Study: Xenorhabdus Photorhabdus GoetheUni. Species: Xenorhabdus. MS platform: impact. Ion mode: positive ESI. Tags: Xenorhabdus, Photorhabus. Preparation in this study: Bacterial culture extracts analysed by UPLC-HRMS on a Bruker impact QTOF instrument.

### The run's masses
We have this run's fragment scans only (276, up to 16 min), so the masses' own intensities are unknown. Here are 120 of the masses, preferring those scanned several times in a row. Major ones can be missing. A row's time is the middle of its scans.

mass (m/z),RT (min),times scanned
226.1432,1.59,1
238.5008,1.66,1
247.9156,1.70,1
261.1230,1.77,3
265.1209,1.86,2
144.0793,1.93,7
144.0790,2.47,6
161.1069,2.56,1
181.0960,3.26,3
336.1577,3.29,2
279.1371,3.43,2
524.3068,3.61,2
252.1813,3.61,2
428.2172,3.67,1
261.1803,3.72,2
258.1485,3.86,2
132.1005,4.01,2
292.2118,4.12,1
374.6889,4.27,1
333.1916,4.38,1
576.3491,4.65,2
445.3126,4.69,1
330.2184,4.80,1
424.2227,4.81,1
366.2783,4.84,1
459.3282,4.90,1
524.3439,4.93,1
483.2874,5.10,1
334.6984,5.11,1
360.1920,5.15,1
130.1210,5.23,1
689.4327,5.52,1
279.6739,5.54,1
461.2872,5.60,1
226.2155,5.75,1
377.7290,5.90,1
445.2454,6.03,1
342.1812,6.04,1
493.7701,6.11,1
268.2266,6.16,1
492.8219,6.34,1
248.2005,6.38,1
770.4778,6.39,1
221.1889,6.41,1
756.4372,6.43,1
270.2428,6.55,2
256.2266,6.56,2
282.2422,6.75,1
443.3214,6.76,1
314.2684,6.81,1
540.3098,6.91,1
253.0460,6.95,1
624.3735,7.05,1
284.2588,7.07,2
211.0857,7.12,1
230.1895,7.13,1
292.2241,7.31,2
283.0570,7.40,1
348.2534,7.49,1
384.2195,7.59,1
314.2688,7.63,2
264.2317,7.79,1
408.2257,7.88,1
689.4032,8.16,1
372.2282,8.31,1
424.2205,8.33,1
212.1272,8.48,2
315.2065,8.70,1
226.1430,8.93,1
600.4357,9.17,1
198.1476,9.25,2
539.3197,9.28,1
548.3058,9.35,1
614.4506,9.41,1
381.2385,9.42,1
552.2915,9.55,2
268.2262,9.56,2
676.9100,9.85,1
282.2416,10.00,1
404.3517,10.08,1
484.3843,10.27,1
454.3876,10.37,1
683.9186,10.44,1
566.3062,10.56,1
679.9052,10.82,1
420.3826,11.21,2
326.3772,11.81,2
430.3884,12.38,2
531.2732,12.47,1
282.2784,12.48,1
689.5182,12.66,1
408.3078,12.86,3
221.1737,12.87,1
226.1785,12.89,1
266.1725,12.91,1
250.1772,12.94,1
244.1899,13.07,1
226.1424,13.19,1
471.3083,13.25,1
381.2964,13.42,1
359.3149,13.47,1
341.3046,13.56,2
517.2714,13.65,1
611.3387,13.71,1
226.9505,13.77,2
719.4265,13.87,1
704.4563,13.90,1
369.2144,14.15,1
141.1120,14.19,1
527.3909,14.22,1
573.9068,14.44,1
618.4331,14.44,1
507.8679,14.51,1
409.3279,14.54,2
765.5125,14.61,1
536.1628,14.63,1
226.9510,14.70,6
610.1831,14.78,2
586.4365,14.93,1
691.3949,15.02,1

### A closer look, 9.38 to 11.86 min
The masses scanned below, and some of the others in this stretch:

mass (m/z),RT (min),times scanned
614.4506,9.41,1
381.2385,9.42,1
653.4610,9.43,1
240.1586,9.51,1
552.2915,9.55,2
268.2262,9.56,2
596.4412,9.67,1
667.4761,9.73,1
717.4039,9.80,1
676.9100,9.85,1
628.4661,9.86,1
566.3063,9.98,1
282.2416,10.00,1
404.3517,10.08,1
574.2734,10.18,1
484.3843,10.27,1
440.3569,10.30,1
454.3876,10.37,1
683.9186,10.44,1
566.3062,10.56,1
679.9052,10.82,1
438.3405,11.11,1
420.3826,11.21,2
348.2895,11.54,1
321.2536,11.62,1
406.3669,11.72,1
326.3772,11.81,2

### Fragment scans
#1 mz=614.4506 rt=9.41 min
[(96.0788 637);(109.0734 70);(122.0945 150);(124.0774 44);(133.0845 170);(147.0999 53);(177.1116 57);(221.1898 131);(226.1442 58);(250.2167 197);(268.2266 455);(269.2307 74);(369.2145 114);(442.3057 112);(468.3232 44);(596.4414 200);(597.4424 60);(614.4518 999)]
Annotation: Neutral losses: H2O to 596.4414. Tentative formulas, best first: C36H60N3O5+, score 0.33.

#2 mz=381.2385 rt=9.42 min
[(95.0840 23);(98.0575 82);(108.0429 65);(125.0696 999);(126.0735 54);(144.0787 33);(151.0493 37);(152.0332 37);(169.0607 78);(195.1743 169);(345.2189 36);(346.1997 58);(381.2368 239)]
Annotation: Tentative formulas, best first: C20H33N2O5+, score 0.34.

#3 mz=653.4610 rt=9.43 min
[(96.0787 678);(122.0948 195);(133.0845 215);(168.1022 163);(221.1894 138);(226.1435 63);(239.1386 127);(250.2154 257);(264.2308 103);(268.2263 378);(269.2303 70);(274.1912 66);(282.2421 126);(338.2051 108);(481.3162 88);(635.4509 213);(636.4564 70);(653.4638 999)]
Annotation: Neutral losses: H2O to 635.4509. Tentative formulas, best first: C36H66N2O6P+, score 0.19.

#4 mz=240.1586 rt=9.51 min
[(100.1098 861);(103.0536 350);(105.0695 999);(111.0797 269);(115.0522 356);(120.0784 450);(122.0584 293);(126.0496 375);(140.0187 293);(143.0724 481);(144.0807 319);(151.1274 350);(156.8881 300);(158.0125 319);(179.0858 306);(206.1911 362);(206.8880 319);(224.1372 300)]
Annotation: Ion formula probably C13H22NO3+. A better scan would help confirm this. Some main peaks are unassigned, so the spectrum may be mixed.

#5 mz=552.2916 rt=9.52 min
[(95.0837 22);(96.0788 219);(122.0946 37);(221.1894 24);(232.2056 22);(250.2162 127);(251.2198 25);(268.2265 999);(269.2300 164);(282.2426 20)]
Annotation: Tentative formulas, best first: C32H42NO7+, score 0.13.

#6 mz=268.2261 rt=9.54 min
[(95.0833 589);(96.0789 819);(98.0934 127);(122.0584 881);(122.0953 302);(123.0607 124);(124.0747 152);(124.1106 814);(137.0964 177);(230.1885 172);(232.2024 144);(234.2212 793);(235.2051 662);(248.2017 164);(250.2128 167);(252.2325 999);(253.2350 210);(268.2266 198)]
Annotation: The ion is C16H30NO2+. Estimated probability 0.98.
Peaks: 95.0833: C7H11+; 96.0789: C6H10N+; 122.0584: C7H8NO+; 122.0953: C8H12N+; 124.0747: C7H10NO+; 124.1106: C8H14N+; 137.0964: C9H13O+; 232.2024: C16H26N+ (2 H2O lost); 250.2128: C16H28NO+ (H2O lost); 268.2266: precursor

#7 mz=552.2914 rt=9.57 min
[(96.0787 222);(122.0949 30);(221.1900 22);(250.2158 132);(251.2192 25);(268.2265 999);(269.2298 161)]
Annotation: Tentative formulas, best first: C32H42NO7+, score 0.09.

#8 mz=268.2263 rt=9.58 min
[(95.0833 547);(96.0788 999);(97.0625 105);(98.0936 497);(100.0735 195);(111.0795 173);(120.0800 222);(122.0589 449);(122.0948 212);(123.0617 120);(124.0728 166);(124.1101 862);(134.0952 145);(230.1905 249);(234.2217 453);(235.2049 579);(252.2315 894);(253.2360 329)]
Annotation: The ion is C16H30NO2+. Estimated probability 0.98.
Peaks: 95.0833: C7H11+; 96.0788: C6H10N+; 97.0625: C6H9O+; 98.0936: C6H12N+; 100.0735: C5H10NO+; 111.0795: C7H11O+; 120.0800: C8H10N+; 122.0589: C7H8NO+; 122.0948: C8H12N+; 124.0728: C7H10NO+; 124.1101: C8H14N+; 134.0952: C9H12N+

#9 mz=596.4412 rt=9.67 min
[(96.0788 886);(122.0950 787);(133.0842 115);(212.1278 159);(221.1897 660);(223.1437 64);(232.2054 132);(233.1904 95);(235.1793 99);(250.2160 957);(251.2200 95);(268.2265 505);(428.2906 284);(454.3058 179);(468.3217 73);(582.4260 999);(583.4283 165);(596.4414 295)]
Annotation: Tentative formulas, best first: C34H63NO5P+, score 0.14.

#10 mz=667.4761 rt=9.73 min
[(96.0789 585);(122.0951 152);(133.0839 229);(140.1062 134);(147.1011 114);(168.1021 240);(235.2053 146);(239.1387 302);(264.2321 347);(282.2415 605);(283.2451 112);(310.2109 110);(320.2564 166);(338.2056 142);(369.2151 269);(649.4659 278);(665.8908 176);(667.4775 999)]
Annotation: Neutral losses: H2O to 649.4659. Tentative formulas, best first: C39H63N4O5+, score 0.18; C44H63N2O3+, score 0.10.

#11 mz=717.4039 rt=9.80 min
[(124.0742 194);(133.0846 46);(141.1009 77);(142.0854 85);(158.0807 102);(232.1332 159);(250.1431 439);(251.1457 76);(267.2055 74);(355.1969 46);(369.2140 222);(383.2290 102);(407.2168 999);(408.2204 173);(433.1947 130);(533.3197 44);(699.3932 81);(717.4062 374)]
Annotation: Tentative formulas, best first: C37H57N4O10+, score 0.15.

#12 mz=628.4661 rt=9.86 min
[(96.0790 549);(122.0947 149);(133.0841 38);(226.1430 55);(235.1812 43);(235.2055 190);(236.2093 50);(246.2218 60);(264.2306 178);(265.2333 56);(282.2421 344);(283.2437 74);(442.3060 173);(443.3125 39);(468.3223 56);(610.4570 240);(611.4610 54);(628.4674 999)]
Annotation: Neutral losses: H2O to 610.4570. Tentative formulas, best first: C34H66N3O5S+, score 0.12.

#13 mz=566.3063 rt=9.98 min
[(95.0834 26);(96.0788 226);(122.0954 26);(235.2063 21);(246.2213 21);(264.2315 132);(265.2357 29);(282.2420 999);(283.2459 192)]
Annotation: Tentative formulas, best first: C26H49NO10P+, score 0.09.

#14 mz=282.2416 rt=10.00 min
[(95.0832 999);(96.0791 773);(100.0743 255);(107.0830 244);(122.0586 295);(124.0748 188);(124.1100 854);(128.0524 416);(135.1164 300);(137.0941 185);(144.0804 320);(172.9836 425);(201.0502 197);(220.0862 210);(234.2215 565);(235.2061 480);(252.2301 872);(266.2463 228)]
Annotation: Ion formula probably C17H32NO2+. Estimated probability 0.86.
Peaks: 95.0832: C7H11+; 96.0791: C6H10N+; 100.0743: C5H10NO+; 107.0830: C8H11+; 122.0586: C7H8NO+; 124.0748: C7H10NO+; 124.1100: C8H14N+; 135.1164: C10H15+; 137.0941: C9H13O+; 234.2215: C16H28N+ (CH4O2 lost); 235.2061: C16H27O+ (CH5NO lost); 252.2301: C16H30NO+ (CH2O lost)

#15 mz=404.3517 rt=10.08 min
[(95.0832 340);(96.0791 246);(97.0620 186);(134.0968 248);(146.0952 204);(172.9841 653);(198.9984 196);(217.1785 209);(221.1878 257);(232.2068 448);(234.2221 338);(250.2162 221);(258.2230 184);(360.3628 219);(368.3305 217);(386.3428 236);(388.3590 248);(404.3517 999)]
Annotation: Neutral losses: 2 H2O to 368.3305, CO2 to 360.3628.

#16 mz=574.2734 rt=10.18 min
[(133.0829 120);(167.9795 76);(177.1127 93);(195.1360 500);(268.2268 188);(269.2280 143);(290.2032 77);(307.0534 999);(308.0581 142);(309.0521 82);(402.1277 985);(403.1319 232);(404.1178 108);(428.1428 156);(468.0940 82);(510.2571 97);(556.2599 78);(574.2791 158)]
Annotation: Tentative formulas, best first: C29H40N3O9+, score 0.11.

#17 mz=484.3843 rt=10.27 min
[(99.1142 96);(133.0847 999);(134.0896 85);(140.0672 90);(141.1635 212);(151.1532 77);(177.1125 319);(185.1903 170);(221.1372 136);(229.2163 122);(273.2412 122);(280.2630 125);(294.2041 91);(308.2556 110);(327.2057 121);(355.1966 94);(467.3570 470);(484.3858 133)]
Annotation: Ion formula probably C24H54NO8+. A better scan would help confirm this. Estimated probability 0.72.
Peaks: 99.1142: C7H15+; 133.0847: C6H13O3+; 141.1635: C10H21+; 185.1903: C12H25O+; 221.1372: C10H21O5+; 229.2163: C14H29O2+; 467.3570: C24H51O8+ (NH3 lost)

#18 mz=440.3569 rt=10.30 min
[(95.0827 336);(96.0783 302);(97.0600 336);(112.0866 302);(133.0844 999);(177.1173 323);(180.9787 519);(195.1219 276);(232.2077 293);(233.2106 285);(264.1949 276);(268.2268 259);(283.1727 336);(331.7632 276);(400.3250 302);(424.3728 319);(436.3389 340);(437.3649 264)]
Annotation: Ion formula probably C22H50NO7+. A better scan would help confirm this.

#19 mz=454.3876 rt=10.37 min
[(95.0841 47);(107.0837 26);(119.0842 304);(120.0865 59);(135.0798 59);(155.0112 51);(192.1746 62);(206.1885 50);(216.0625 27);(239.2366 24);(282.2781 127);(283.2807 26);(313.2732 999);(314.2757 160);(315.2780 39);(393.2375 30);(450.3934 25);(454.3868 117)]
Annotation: Ion formula probably C27H52NO4+. The call may need more than this one scan. Estimated probability 0.69.
Peaks: 95.0841: C7H11+; 119.0842: C9H11+; 135.0798: C9H11O+; 192.1746: C13H22N+; 206.1885: C14H24N+; 282.2781: C18H36NO+; 313.2732: C19H37O3+

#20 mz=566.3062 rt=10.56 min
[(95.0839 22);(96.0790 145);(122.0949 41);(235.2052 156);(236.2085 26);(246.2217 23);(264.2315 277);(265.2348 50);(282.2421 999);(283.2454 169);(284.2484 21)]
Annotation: Tentative formulas, best first: C31H45NNaO7+, score 0.14; C33H44NO7+, score 0.08.

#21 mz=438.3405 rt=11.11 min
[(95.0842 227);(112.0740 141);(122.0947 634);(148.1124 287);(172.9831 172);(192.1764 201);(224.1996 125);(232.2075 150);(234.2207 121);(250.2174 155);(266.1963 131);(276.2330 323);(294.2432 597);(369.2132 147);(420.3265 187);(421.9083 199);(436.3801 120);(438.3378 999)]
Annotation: Neutral losses: H2O to 420.3265.

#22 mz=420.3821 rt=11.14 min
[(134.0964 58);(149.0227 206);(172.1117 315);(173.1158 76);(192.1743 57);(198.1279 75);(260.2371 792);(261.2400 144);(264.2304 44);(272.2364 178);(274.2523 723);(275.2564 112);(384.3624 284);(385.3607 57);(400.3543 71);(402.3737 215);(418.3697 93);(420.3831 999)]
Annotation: Ion formula probably C27H50NO2+. Estimated probability 0.51.
Peaks: 134.0964: C9H12N+; 172.1117: C12H14N+; 192.1743: C13H22N+; 260.2371: C18H30N+; 264.2304: C17H30NO+; 274.2523: C19H32N+; 384.3624: C27H46N+ (2 H2O lost); 402.3737: C27H48NO+ (H2O lost); 420.3831: precursor

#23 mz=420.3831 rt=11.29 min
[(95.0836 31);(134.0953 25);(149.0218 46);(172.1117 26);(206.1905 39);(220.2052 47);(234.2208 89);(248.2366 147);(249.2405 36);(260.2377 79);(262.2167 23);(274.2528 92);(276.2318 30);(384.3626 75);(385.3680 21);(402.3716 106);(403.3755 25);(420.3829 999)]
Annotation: Ion formula probably C27H50NO2+. Estimated probability 0.68.
Structure candidates for C27H46O2 [M+NH4]+, most likely first: 7alpha-Hydroxycholesterol, CC(C)CCCC(C)C1CCC2C3C(O)C=C4CC(O)CCC4(C)C3CCC12C 0.07; 25-Hydroxycholesterol, CC(CCCC(C)(C)O)C1CCC2C3CC=C4CC(O)CCC4(C)C3CCC12C 0.03; something else 0.90
Peaks: 95.0836: C7H11+; 134.0953: C9H12N+; 172.1117: C12H14N+; 206.1905: C14H24N+; 220.2052: C15H26N+; 234.2208: C16H28N+; 248.2366: C17H30N+; 260.2377: C18H30N+; 262.2167: C17H28NO+; 274.2528: C19H32N+; 276.2318: C18H30NO+; 384.3626: C27H46N+ (2 H2O lost); 402.3716: C27H48NO+ (H2O lost); 420.3829: precursor

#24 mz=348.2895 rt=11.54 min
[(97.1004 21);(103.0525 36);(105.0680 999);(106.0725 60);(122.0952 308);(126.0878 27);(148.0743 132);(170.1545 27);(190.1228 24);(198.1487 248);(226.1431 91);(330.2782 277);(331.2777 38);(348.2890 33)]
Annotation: C22H37NO2, [M+H]+: 3-hydroxytetradecanoyl phenethylamine or an isomer (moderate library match). C(CCC)CCCCCCCC(O)CC(=O)NCCc1ccccc1 Branching and double-bond position are not determined by this spectrum.
Peaks: 97.1004: C7H13+; 105.0680: C8H9+; 122.0952: C8H12N+; 148.0743: C9H10NO+; 190.1228: C12H16NO+; 330.2782: C22H36NO+ (H2O lost); 348.2890: precursor

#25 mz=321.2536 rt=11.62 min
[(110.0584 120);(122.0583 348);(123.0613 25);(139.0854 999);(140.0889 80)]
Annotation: Ion formula probably C19H33N2O2+. Estimated probability 0.58.
Peaks: 110.0584: C6H8NO+; 122.0583: C7H8NO+; 139.0854: C7H11N2O+

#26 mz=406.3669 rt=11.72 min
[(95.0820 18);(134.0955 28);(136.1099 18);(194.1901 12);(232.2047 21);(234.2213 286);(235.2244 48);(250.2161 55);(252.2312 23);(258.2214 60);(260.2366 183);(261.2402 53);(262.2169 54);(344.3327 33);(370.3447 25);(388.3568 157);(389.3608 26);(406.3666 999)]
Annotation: Ion formula probably C26H48NO2+. Estimated probability 0.63.
Peaks: 134.0955: C9H12N+; 136.1099: C9H14N+; 194.1901: C13H24N+; 232.2047: C16H26N+; 234.2213: C16H28N+; 250.2161: C16H28NO+; 252.2312: C16H30NO+; 260.2366: C18H30N+; 262.2169: C17H28NO+; 370.3447: C26H44N+ (2 H2O lost); 388.3568: C26H46NO+ (H2O lost); 406.3666: precursor

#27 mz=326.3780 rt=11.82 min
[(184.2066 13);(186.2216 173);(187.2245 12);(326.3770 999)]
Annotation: [M]+ of C22H48N: Didecyl-dimethylammonium, CCCCCCCCCC[N+](C)(C)CCCCCCCCCC, or an isomer much like it. Estimated probability 0.96. Class: Organonitrogen compounds.
Peaks: 186.2216: C12H28N+; 326.3770: precursor

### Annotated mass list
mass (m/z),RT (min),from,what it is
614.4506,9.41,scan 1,unassigned
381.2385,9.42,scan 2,unassigned
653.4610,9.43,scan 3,unassigned
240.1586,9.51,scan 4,tentatively C13H22NO3+ (the spectrum may be mixed)
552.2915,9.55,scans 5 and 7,unassigned
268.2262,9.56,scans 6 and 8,C16H30NO2+
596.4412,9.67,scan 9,unassigned
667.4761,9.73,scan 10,unassigned
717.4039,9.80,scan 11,unassigned
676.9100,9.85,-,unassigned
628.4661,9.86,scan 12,unassigned
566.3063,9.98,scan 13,unassigned
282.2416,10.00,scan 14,tentatively C17H32NO2+
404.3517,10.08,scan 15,unassigned
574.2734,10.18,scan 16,unassigned
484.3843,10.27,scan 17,tentatively C24H54NO8+
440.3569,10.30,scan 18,tentatively C22H50NO7+
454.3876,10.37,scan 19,tentatively C27H52NO4+
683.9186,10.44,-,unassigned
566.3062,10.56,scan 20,unassigned
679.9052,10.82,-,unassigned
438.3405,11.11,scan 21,unassigned
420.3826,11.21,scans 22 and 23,tentatively C27H50NO2+
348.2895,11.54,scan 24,"tentatively 3-hydroxytetradecanoyl phenethylamine or an isomer, C22H37NO2 [M+H]+"
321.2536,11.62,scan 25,tentatively C19H33N2O2+
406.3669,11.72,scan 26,tentatively C26H48NO2+
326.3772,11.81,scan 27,"Didecyl-dimethylammonium or an isomer, C22H48N [M]+, usually a lab contaminant"